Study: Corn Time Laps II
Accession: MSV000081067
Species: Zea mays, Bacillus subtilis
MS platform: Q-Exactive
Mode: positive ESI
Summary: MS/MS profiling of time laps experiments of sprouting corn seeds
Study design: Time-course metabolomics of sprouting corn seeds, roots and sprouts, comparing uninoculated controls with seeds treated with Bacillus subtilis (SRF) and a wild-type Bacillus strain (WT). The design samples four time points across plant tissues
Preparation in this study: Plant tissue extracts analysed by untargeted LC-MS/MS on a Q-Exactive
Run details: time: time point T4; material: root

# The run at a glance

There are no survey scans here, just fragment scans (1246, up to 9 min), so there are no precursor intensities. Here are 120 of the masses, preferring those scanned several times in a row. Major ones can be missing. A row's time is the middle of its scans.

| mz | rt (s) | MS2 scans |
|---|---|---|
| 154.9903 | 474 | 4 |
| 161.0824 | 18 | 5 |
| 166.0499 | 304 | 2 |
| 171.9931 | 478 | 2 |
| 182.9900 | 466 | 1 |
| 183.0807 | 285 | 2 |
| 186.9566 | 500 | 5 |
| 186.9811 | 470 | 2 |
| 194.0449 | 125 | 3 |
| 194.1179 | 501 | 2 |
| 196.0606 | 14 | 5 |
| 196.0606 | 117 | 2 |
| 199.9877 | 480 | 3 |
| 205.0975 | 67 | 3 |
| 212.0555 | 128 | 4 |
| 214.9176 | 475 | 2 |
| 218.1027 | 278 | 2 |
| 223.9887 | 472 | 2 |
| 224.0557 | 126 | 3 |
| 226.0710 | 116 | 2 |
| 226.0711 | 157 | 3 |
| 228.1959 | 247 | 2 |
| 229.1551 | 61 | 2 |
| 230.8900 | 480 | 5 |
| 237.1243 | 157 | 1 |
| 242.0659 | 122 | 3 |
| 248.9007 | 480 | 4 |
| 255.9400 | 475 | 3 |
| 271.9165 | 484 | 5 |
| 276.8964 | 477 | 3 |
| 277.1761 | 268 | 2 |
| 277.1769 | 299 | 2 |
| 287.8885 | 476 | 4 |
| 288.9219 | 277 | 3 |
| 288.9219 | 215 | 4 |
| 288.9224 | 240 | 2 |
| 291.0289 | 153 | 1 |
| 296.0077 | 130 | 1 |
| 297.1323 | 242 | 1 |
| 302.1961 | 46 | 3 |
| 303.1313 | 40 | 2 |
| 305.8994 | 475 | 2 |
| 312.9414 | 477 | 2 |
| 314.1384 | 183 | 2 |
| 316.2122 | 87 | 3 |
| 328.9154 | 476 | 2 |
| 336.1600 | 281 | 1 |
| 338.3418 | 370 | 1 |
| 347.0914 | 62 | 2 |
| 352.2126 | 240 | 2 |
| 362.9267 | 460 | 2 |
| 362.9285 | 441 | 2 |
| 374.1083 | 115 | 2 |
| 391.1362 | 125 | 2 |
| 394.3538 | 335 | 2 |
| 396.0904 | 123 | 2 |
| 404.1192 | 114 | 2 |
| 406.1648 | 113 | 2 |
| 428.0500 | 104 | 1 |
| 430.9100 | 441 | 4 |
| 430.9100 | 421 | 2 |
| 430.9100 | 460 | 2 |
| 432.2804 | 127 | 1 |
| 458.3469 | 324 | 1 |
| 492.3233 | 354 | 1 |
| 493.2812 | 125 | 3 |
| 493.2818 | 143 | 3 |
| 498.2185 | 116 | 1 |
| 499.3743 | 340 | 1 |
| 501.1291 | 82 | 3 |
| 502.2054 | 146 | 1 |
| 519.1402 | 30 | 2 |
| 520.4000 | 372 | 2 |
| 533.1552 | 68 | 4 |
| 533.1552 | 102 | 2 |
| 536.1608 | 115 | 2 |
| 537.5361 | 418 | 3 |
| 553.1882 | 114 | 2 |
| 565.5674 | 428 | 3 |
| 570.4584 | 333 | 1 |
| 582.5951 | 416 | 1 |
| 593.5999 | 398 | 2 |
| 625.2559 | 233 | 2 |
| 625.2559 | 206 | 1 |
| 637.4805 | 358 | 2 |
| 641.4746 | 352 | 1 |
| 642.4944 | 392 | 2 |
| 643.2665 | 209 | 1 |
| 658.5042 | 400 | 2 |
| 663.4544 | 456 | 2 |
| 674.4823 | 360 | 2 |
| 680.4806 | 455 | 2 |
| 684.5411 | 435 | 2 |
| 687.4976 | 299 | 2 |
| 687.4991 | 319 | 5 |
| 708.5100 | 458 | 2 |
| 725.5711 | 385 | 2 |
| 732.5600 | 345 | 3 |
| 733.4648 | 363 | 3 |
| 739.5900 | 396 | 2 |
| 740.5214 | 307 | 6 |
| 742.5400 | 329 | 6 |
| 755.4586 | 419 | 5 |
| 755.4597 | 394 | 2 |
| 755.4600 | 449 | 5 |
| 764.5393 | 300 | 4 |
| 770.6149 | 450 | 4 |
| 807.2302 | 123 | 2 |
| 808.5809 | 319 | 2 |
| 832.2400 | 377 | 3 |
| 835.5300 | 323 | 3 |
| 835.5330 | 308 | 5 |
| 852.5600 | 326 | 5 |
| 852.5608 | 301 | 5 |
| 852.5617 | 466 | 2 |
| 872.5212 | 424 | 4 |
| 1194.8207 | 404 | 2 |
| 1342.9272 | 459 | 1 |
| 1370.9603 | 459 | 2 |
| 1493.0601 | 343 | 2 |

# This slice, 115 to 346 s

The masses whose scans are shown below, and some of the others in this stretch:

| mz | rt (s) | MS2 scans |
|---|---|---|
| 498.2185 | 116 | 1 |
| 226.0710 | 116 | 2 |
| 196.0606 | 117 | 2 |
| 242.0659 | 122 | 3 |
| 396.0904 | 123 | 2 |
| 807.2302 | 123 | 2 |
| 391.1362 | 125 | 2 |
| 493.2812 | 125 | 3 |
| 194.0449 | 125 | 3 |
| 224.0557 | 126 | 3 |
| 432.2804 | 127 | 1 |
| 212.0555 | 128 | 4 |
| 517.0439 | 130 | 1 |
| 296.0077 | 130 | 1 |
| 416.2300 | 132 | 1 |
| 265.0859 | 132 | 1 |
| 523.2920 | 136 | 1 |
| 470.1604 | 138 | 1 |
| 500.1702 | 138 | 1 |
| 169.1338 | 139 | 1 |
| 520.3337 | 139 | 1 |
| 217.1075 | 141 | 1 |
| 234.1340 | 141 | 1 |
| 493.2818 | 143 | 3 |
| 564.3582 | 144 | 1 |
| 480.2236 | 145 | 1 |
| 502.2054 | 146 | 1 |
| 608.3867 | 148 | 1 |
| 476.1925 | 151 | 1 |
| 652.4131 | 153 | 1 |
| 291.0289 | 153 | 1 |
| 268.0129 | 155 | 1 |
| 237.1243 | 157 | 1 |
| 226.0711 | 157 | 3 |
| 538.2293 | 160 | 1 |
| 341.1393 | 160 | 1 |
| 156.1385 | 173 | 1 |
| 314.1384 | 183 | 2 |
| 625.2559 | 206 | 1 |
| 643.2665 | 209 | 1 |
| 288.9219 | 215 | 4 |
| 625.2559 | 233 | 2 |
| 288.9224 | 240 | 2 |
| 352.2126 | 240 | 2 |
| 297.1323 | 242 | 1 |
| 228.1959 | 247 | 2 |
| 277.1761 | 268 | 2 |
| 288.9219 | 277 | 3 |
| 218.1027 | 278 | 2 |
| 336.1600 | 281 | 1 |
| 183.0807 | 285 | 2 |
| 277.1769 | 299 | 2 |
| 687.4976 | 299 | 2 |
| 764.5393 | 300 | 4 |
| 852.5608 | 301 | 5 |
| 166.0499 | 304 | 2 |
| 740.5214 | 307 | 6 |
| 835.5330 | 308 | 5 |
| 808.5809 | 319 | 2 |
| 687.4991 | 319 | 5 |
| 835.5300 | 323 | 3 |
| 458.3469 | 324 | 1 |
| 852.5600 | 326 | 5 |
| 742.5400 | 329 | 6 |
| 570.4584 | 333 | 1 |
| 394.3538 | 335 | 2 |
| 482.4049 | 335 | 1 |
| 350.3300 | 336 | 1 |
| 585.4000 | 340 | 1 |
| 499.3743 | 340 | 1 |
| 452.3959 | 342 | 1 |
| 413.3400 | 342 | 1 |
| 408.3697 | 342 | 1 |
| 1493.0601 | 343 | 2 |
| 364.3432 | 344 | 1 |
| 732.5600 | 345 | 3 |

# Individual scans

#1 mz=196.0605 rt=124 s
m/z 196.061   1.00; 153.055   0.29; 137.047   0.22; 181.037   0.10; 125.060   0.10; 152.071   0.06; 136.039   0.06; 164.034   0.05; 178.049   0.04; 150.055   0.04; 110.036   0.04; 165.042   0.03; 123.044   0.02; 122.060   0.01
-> Composition C9H10NO4+; not identified further. (p = 1.00).
Peak assignments: 196.061 C9H10NO4+ precursor | 181.037 C8H7NO4+• | 178.049 C9H8NO3+ (H2O lost) | 165.042 C8H7NO3+• | 164.034 C8H6NO3+ (CH4O lost) | 153.055 C8H9O3+ (HNCO lost) | 152.071 C8H10NO2+ (CO2 lost) | 150.055 C8H8NO2+ (CH2O2 lost) | 137.047 C7H7NO2+• | 136.039 C7H6NO2+ (C2H4O2 lost) | 125.060 C7H9O2+ (C2HNO2 lost) | 123.044 C7H7O2+ (C2H3NO2 lost) | 122.060 C7H8NO+ (C2H2O3 lost) | 110.036 C6H6O2+•

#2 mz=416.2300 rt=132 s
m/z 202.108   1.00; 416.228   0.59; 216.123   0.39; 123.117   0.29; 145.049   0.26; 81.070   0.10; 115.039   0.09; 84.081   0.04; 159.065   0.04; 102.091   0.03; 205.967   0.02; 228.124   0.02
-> C20H34NO8+; most likely C20H33NO8 as [M+H]+. No structure assigned. (p = 0.95).
Peak assignments: 416.228 C20H34NO8+ precursor | 216.123 C10H18NO4+ | 202.108 C9H16NO4+ | 159.065 C7H11O4+ | 145.049 C6H9O4+ | 123.117 C9H15+ | 115.039 C5H7O3+ | 84.081 C5H10N+ | 81.070 C6H9+
Ranked candidates for C20H33NO8 [M+H]+: 0.21 COC(=O)CCC(=O)OC1CC(C)(C)N(CCOC(=O)CCC(=O)O)C(C)(C)C1 (in silico) | 0.79 something else

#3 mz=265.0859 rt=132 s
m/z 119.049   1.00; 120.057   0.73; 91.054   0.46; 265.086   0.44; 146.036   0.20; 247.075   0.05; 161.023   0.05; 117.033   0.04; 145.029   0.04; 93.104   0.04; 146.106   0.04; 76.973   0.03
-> Composition C17H13O3+; not identified further. (p = 0.98).
Peak assignments: 265.086 C17H13O3+ precursor | 247.075 C17H11O2+ (H2O lost) | 161.023 C9H5O3+ (C8H8 lost) | 146.036 C9H6O2+• | 145.029 C9H5O2+ (C8H8O lost) | 120.057 C8H8O+• | 119.049 C8H7O+ (C9H6O2 lost) | 117.033 C8H5O+ (C9H8O2 lost) | 91.054 C7H7+ (C10H6O3 lost)

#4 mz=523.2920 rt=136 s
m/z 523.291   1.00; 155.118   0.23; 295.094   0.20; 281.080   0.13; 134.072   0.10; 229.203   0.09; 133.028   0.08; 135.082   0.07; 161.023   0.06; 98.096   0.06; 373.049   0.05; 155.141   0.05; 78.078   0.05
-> C29H39N4O5+; most likely C29H38N4O5 as [M+H]+. No structure assigned. (p = 0.92).
Peak assignments: 523.291 C29H39N4O5+ precursor | 295.094 C16H13N3O3+• | 229.203 C11H25N4O+ | 161.023 C9H5O3+ | 155.118 C8H15N2O+ | 133.028 C8H5O2+ | 98.096 C6H12N+
Ranked candidates for C29H38N4O5 [M+H]+: 0.11 Ephedradine B, COc1cc(C2Oc3ccc4cc3C2C(=O)N2CCCCNCCCNC4CC(O)=NCCC2)ccc1O | 0.06 COc1cc2cc3c1OC(c1ccc(O)cc1)C3C(=O)N1CCCCNCCCNC2CC(=O)NCCC1 | 0.05 COc1ccc(C2Oc3c(O)cc4cc3C2C(=O)N2CCCCNCCCNC4CC(=O)NCCC2)cc1 (in silico) | 0.78 something else

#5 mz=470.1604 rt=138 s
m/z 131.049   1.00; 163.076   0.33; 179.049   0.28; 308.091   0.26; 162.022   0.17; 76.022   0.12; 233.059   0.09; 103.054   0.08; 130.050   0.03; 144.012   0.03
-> C20H28N3O8S+; most likely C20H27N3O8S as [M+H]+. No structure assigned. (p = 0.99).
Peak assignments: 163.076 C10H11O2+ | 162.022 C5H8NO3S+ | 131.049 C9H7O+ | 103.054 C8H7+ | 76.022 C2H6NS+
Ranked candidates for C20H27N3O8S [M+H]+: 0.23 COc1cc(C=CCSCC(NC(=O)CCC(N)C(=O)O)C(=O)NCC(=O)O)ccc1O | 0.05 COc1cc(C=CCNC(CCC(=O)NC(CS)C(=O)NCC(=O)O)C(=O)O)ccc1O (in silico) | 0.72 something else

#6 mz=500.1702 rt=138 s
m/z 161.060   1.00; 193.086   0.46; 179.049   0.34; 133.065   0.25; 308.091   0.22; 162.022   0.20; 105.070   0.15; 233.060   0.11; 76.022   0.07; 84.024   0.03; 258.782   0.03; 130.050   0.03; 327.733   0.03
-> C21H30N3O9S+; most likely C21H29N3O9S as [M+H]+. No structure assigned. (p = 1.00).
Peak assignments: 193.086 C11H13O3+ | 162.022 C5H8NO3S+ | 161.060 C10H9O2+ | 133.065 C9H9O+ | 105.070 C8H9+ | 76.022 C2H6NS+
Ranked candidates for C21H29N3O9S [M+H]+: 0.43 S-sinapylglutathione, COc1cc(C=CCSCC(NC(=O)CCC(N)C(=O)O)C(=O)NCC(=O)O)cc(OC)c1O | 0.06 sinapyl-glutathione, COc1cc(C=CCNC(CCC(=O)NC(CS)C(=O)NCC(=O)O)C(=O)O)cc(OC)c1O | 0.51 something else

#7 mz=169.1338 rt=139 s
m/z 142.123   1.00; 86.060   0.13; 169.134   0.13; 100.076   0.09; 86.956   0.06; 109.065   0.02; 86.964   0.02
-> C9H17N2O+; most likely C9H16N2O as [M+H]+. No structure assigned. (p = 0.94).
Peak assignments: 169.134 C9H17N2O+ precursor | 142.123 C8H16NO+ (HCN lost) | 100.076 C5H10NO+ (C4H7N lost) | 86.060 C4H8NO+ (C5H9N lost)
Ranked candidates for C9H16N2O [M+H]+: 0.30 4-butylmorpholine-3-carbonitrile, CCCCN1CCOCC1C#N | 0.70 something else

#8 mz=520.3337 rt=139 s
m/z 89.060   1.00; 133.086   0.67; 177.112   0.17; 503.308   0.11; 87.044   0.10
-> Putatively undecaethylene glycol (C22H46O12, [M+NH4]+): OCCOCCOCCOCCOCCOCCOCCOCCOCCOCCOCCO.
Peak assignments: 503.308 C22H47O12+ (NH3 lost) | 177.112 C8H17O4+ (piece *CCOCCOCCOCCO) | 133.086 C6H13O3+ (piece *CCOCCOCCO) | 89.060 C4H9O2+ (piece *CCOCCO) | 87.044 C4H7O2+

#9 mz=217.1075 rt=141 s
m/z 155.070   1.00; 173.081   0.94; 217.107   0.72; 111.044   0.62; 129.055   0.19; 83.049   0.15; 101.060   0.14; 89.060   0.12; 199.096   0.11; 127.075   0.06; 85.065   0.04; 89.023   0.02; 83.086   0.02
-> Composition C10H17O5+; not identified further. (p = 0.99).
Peak assignments: 217.107 C10H17O5+ precursor | 199.096 C10H15O4+ (H2O lost) | 173.081 C8H13O4+ (C2H4O lost) | 155.070 C8H11O3+ (C2H6O2 lost) | 129.055 C6H9O3+ (C4H8O2 lost) | 127.075 C7H11O2+ (C3H6O3 lost) | 111.044 C6H7O2+ (C4H10O3 lost) | 101.060 C5H9O2+ (C5H8O3 lost) | 89.060 C4H9O2+ (C6H8O3 lost) | 85.065 C5H9O+ (C5H8O4 lost) | 83.049 C5H7O+ (C5H10O4 lost)

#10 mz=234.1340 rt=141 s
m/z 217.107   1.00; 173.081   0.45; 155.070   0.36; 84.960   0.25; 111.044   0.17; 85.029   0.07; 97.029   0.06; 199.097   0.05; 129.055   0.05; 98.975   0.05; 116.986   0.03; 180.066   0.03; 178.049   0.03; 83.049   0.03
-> Composition C10H20NO5+; not identified further. (p = 1.00).
Peak assignments: 217.107 C10H17O5+ (NH3 lost) | 199.097 C10H15O4+ (H2O + NH3 lost) | 173.081 C8H13O4+ (C2H7NO lost) | 155.070 C8H11O3+ | 129.055 C6H9O3+ (C4H11NO2 lost) | 111.044 C6H7O2+ | 97.029 C5H5O2+ | 85.029 C4H5O2+ (C6H15NO3 lost)

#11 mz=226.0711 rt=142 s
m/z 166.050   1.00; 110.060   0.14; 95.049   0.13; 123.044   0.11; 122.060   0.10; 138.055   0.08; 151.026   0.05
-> Composition C10H12NO5+; not identified further. (p = 1.00).
Peak assignments: 166.050 C8H8NO3+ (C2H4O2 lost) | 138.055 C7H8NO2+ (C3H4O3 lost) | 123.044 C7H7O2+ (C3H5NO3 lost) | 122.060 C7H8NO+ (C3H4O4 lost) | 110.060 C6H8NO+ (C4H4O4 lost) | 95.049 C6H7O+ (C4H5NO4 lost)

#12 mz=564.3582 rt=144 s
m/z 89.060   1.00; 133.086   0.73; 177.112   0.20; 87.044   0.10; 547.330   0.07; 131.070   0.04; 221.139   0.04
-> [M+NH4]+, C24H50O13, OCCOCCOCCOCCOCCOCCOCCOCCOCCOCCOCCOCCO, dodecaethylene glycol [level 2] A positional isomer or stereoisomer could give the same spectrum.
Peak assignments: 547.330 C24H51O13+ (NH3 lost) | 221.139 C10H21O5+ (piece *CCOCCOCCOCCOCCO) | 177.112 C8H17O4+ (piece *CCOCCOCCOCCO) | 133.086 C6H13O3+ (piece *CCOCCOCCO) | 131.070 C6H11O3+ | 89.060 C4H9O2+ (piece *CCOCCO) | 87.044 C4H7O2+

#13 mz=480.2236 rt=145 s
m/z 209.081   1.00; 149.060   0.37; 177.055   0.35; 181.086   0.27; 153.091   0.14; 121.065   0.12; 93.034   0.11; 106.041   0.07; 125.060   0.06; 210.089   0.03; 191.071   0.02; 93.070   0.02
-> C24H34NO9+; most likely C24H30O9 as [M+NH4]+. No structure assigned. (p = 0.97).
Peak assignments: 209.081 C11H13O4+ | 181.086 C10H13O3+ | 177.055 C10H9O3+ | 153.091 C9H13O2+ | 149.060 C9H9O2+ | 125.060 C7H9O2+ | 121.065 C8H9O+ | 93.034 C6H5O+

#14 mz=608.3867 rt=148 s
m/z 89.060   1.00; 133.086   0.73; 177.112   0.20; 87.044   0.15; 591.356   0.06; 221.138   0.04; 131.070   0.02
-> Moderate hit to HO-PEG13-OH, C(COCCOCCOCCOCCO)OCCOCCOCCOCCOCCOCCOCCOCCO; C26H54O14 as [M+NH4]+. The formula is firmer than the structure.
Peak assignments: 221.138 C10H21O5+ | 177.112 C8H17O4+ | 133.086 C6H13O3+ | 89.060 C4H9O2+ | 87.044 C4H7O2+

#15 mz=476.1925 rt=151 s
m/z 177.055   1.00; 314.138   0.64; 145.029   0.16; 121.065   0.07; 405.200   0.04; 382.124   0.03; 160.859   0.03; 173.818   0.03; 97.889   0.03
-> C24H30NO9+; most likely C24H29NO9 as [M+H]+. No structure assigned. (p = 1.00).
Peak assignments: 314.138 C18H20NO4+ (C6H10O5 lost) | 177.055 C10H9O3+ | 145.029 C9H5O2+ | 121.065 C8H9O+
Ranked candidates for C24H29NO9 [M+H]+: 0.47 COc1cc(C=CC(=O)NCCc2ccc(O)cc2)ccc1OC1OC(CO)C(O)C(O)C1O | 0.30 N-feruloyl tyramine-4-O-glucoside, COc1cc(C=CC(=O)NCCc2ccc(OC3OC(CO)C(O)C(O)C3O)cc2)ccc1O | 0.23 something else

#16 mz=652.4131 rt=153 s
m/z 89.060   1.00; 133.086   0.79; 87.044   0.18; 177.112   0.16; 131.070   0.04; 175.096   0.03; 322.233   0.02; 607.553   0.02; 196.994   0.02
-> C28H58O15, [M+NH4]+: HO-PEG14-OH or an isomer (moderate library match). OCCOCCOCCOCCOCCOCCOCCOCCOCCOCCOCCOCCOCCOCCO.
Peak assignments: 177.112 C8H17O4+ | 175.096 C8H15O4+ | 133.086 C6H13O3+ | 131.070 C6H11O3+ | 89.060 C4H9O2+ | 87.044 C4H7O2+

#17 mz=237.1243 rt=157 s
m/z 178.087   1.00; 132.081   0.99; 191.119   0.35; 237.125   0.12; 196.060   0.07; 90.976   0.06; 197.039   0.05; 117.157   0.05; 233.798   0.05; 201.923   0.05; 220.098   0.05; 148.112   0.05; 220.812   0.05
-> C12H17N2O3+; most likely C12H16N2O3 as [M+H]+. No structure assigned. (p = 0.91).
Peak assignments: 237.125 C12H17N2O3+ precursor | 220.098 C12H14NO3+ (NH3 lost) | 191.119 C11H15N2O+ (CH2O2 lost) | 178.087 C10H12NO2+ (C2H5NO lost) | 148.112 C10H14N+ (C2H3NO3 lost) | 132.081 C9H10N+ (C3H7NO3 lost)

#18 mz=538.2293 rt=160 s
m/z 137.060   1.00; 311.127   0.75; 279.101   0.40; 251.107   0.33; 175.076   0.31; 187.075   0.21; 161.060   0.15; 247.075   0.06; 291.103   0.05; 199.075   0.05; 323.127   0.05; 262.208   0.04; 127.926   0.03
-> Formula C26H32O11, ion [M+NH4]+. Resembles Dehydrodiconiferyl alcohol 4-O-beta-D-glucopyranoside (c1(C2Oc3c(OC)cc(C=CCO)cc3C2CO)ccc(OC2OC(CO)C(O)C(O)C2O)c(OC)c1) but not peak for peak; possibly an isomer.
Peak assignments: 311.127 C19H19O4+ | 291.103 C19H15O3+ | 279.101 C18H15O3+ | 251.107 C17H15O2+ | 247.075 C17H11O2+ | 199.075 C13H11O2+ | 187.075 C12H11O2+ | 175.076 C11H11O2+ | 161.060 C10H9O2+ | 137.060 C8H9O2+

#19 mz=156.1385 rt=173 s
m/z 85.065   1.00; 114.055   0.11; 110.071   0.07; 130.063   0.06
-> Composition C9H18NO+; not identified further. (p = 0.97).
Peak assignments: 85.065 C5H9O+ (C4H9N lost)

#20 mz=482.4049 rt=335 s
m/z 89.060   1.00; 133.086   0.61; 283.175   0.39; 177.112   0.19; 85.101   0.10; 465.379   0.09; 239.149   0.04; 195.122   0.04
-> C25H56NO7+; most likely C25H52O7 as [M+NH4]+. No structure assigned. (p = 0.88).
Peak assignments: 465.379 C25H53O7+ (NH3 lost) | 283.175 C12H27O7+ (C13H29N lost) | 85.101 C6H13+
Ranked candidates for C25H52O7 [M+NH4]+: 0.27 CCCCCCCCCCCCCOCCOCCOCCOCCOCCOCCO | 0.08 CCCCCCCCCCCC(C)OCCOCCOCCOCCOCCOCCO (in silico) | 0.65 something else

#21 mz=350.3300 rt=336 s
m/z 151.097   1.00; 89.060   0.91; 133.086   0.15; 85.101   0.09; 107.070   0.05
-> Low-mass fragments fit 107.070 C4H11O3+, 89.060 C4H9O2+, 85.101 C6H13+. Commonly read as 89.060 (polyethylene glycol unit), though other structures fit. No formula scored well. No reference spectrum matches.

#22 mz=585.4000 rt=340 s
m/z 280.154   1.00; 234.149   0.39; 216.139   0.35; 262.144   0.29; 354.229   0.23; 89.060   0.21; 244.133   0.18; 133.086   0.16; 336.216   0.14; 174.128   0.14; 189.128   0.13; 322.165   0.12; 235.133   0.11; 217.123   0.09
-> Low-mass fragments fit 174.128 C12H16N+, 89.060 C4H9O2+. Commonly read as 89.060 (polyethylene glycol unit), though other structures fit. No formula scored well. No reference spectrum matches.

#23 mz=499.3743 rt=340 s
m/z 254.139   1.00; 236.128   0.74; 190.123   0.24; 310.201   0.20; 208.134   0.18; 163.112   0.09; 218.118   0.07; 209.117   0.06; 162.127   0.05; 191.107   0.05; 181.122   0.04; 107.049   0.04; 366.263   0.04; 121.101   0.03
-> Best ion formula, uncertain: C27H51N2O6+. (p = 0.61).
Peak assignments: 310.201 C17H28NO4+ (C10H23NO2 lost) | 254.139 C13H20NO4+ | 236.128 C13H18NO3+ | 218.118 C13H16NO2+ | 209.117 C12H17O3+ | 208.134 C12H18NO2+ | 191.107 C12H15O2+ | 190.123 C12H16NO+ | 181.122 C11H17O2+ | 163.112 C11H15O+ | 162.127 C11H16N+ | 107.049 C7H7O+

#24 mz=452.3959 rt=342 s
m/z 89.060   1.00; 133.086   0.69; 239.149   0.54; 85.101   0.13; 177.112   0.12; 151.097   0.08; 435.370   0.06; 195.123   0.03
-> [M+NH4]+ of C24H50O6; probably CCCCCCCCCCCCCCOCCOCCOCCOCCOCCO or a near isomer. (p = 0.74). Likely class: Organooxygen compounds.
Peak assignments: 435.370 C24H51O6+ (NH3 lost) | 239.149 C10H23O6+ | 151.097 C6H15O4+ | 85.101 C6H13+

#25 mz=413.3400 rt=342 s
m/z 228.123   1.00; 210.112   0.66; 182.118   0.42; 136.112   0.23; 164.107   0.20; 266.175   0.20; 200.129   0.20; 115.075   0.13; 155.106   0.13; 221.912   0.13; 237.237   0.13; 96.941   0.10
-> Best ion formula, uncertain: C23H45N2O4+. This scan alone may not settle the call. (p = 0.63).
Peak assignments: 228.123 C11H18NO4+ (C12H27N lost) | 210.112 C11H16NO3+ | 200.129 C10H18NO3+ | 182.118 C10H16NO2+ | 164.107 C10H14NO+ | 155.106 C9H15O2+ | 136.112 C9H14N+ | 115.075 C6H11O2+

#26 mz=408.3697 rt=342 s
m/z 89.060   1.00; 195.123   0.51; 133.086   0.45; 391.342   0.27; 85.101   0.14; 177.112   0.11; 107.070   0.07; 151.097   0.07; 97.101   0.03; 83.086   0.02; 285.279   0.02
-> Tentatively 2-[2-[2-(2-tetradecoxyethoxy)ethoxy]ethoxy]ethanol, CCCCCCCCCCCCCCOCCOCCOCCOCCO or a related isomer (C22H46O5, [M+NH4]+). (p = 0.69). Likely class: Organooxygen compounds.
Peak assignments: 391.342 C22H47O5+ (NH3 lost) | 195.123 C8H19O5+ | 151.097 C6H15O4+ | 107.070 C4H11O3+ | 85.101 C6H13+

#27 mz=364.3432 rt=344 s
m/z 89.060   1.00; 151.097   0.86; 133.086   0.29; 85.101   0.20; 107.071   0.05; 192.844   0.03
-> Tentatively 2-[2-(2-tetradecoxyethoxy)ethoxy]ethanol, CCCCCCCCCCCCCCOCCOCCOCCO or a related isomer (C20H42O4, [M+NH4]+). (p = 0.61). Likely class: Organooxygen compounds.
Peak assignments: 151.097 C6H15O4+ | 107.071 C4H11O3+ | 85.101 C6H13+

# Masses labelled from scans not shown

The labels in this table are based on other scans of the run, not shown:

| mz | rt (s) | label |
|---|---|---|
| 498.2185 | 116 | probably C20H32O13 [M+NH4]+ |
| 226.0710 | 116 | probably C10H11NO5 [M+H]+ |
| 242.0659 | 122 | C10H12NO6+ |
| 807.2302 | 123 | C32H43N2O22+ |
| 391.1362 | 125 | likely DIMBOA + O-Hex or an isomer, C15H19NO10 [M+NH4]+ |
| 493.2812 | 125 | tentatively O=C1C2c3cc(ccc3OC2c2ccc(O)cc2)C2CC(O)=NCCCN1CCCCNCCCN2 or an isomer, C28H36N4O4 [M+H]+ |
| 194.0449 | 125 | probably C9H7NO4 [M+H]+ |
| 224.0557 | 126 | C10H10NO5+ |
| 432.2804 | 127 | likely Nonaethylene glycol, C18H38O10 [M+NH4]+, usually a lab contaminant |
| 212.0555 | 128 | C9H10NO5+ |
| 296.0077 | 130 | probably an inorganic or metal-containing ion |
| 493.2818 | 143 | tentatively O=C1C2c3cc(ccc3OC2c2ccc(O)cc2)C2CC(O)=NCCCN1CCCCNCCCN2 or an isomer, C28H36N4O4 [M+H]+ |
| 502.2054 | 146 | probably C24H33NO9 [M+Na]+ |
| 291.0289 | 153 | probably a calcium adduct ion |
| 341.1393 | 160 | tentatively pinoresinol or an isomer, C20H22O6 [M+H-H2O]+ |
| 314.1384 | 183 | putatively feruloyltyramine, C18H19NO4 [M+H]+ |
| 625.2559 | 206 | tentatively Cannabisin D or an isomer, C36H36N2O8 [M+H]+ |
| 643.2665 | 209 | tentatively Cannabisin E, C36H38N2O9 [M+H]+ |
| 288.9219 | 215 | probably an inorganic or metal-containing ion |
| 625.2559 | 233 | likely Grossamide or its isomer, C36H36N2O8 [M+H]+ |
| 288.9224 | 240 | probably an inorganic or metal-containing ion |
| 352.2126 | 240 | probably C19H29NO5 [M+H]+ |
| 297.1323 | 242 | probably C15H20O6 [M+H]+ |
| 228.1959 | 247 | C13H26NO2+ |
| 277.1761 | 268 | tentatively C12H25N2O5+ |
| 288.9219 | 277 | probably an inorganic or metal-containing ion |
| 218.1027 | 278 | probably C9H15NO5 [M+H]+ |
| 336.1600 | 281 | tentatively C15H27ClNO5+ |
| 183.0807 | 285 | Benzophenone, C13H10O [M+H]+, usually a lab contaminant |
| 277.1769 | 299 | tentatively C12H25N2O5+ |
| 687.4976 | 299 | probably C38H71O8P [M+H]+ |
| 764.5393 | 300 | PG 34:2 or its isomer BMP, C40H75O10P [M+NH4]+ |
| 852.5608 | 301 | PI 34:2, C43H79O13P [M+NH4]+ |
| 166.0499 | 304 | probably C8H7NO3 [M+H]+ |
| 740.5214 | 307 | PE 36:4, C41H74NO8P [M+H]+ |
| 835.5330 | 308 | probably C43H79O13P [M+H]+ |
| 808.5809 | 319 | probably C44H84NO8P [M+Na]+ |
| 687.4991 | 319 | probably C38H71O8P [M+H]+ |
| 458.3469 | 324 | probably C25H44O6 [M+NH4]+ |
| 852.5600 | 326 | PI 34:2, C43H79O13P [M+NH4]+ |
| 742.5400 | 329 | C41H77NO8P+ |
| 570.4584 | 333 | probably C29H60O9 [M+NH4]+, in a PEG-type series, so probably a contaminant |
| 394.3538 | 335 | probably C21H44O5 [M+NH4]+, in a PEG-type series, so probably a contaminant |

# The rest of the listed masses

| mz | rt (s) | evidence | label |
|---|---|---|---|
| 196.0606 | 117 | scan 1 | C9H10NO4+ |
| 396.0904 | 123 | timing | probably [M+Na]+ of the molecule that gives 391.1362 (likely DIMBOA + O-Hex or an isomer) |
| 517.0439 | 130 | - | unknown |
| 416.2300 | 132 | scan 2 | probably C20H33NO8 [M+H]+ |
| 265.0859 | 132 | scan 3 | C17H13O3+ |
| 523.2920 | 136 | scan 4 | probably C29H38N4O5 [M+H]+ |
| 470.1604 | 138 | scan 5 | probably C20H27N3O8S [M+H]+ |
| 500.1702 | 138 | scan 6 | probably C21H29N3O9S [M+H]+ |
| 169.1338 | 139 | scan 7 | probably C9H16N2O [M+H]+ |
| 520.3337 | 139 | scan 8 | putatively undecaethylene glycol, C22H46O12 [M+NH4]+, usually a lab contaminant |
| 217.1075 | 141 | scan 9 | C10H17O5+ |
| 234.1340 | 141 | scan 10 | C10H20NO5+ |
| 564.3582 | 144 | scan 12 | putatively dodecaethylene glycol, C24H50O13 [M+NH4]+, usually a lab contaminant |
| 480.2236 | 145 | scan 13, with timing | probably [M+H]+ of the molecule that gives 502.2054 (C24H33NO9) |
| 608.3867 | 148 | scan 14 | tentatively HO-PEG13-OH or an isomer, C26H54O14 [M+NH4]+, usually a lab contaminant |
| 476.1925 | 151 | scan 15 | probably C24H29NO9 [M+H]+ |
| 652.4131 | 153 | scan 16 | tentatively HO-PEG14-OH or an isomer, C28H58O15 [M+NH4]+, usually a lab contaminant |
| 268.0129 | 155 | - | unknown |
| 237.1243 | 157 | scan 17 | probably C12H16N2O3 [M+H]+ |
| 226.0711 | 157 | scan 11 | C10H12NO5+ |
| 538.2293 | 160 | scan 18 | tentatively Dehydrodiconiferyl alcohol 4-O-beta-D-glucopyranoside or an isomer, C26H32O11 [M+NH4]+ |
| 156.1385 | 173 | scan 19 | C9H18NO+ |
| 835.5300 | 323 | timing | probably [M+H]+ of the molecule that gives 852.5600 (PI 34:2) |
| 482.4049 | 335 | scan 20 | probably C25H52O7 [M+NH4]+, in a PEG-type series, so probably a contaminant |
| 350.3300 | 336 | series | likely an ethoxylated polymer, in a series with steps of C2H4O |
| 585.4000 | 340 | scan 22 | unknown |
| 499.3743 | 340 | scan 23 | tentatively C27H51N2O6+ |
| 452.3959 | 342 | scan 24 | likely CCCCCCCCCCCCCCOCCOCCOCCOCCOCCO or an isomer, C24H50O6 [M+NH4]+, usually a lab contaminant |
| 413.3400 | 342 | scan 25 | tentatively C23H45N2O4+ |
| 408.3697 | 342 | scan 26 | tentatively 2-[2-[2-(2-tetradecoxyethoxy)ethoxy]ethoxy]ethanol or an isomer, C22H46O5 [M+NH4]+, usually a lab contaminant |
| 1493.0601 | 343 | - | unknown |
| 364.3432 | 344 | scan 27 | tentatively 2-[2-(2-tetradecoxyethoxy)ethoxy]ethanol or an isomer, C20H42O4 [M+NH4]+, usually a lab contaminant |
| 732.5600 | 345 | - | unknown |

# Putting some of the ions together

- At 125 s, 2 masses probably come from one molecule, likely DIMBOA + O-Hex or an isomer (C15H19NO10): 391.1362 [M+NH4]+ and 396.0904 [M+Na]+.
- At 146 s, 2 masses probably come from one molecule, C24H33NO9: 502.2054 [M+Na]+ and 480.2236 [M+H]+.
- At 326 s, 2 masses probably come from one molecule, PI 34:2 (C43H79O13P): 852.5600 [M+NH4]+ and 835.5300 [M+H]+.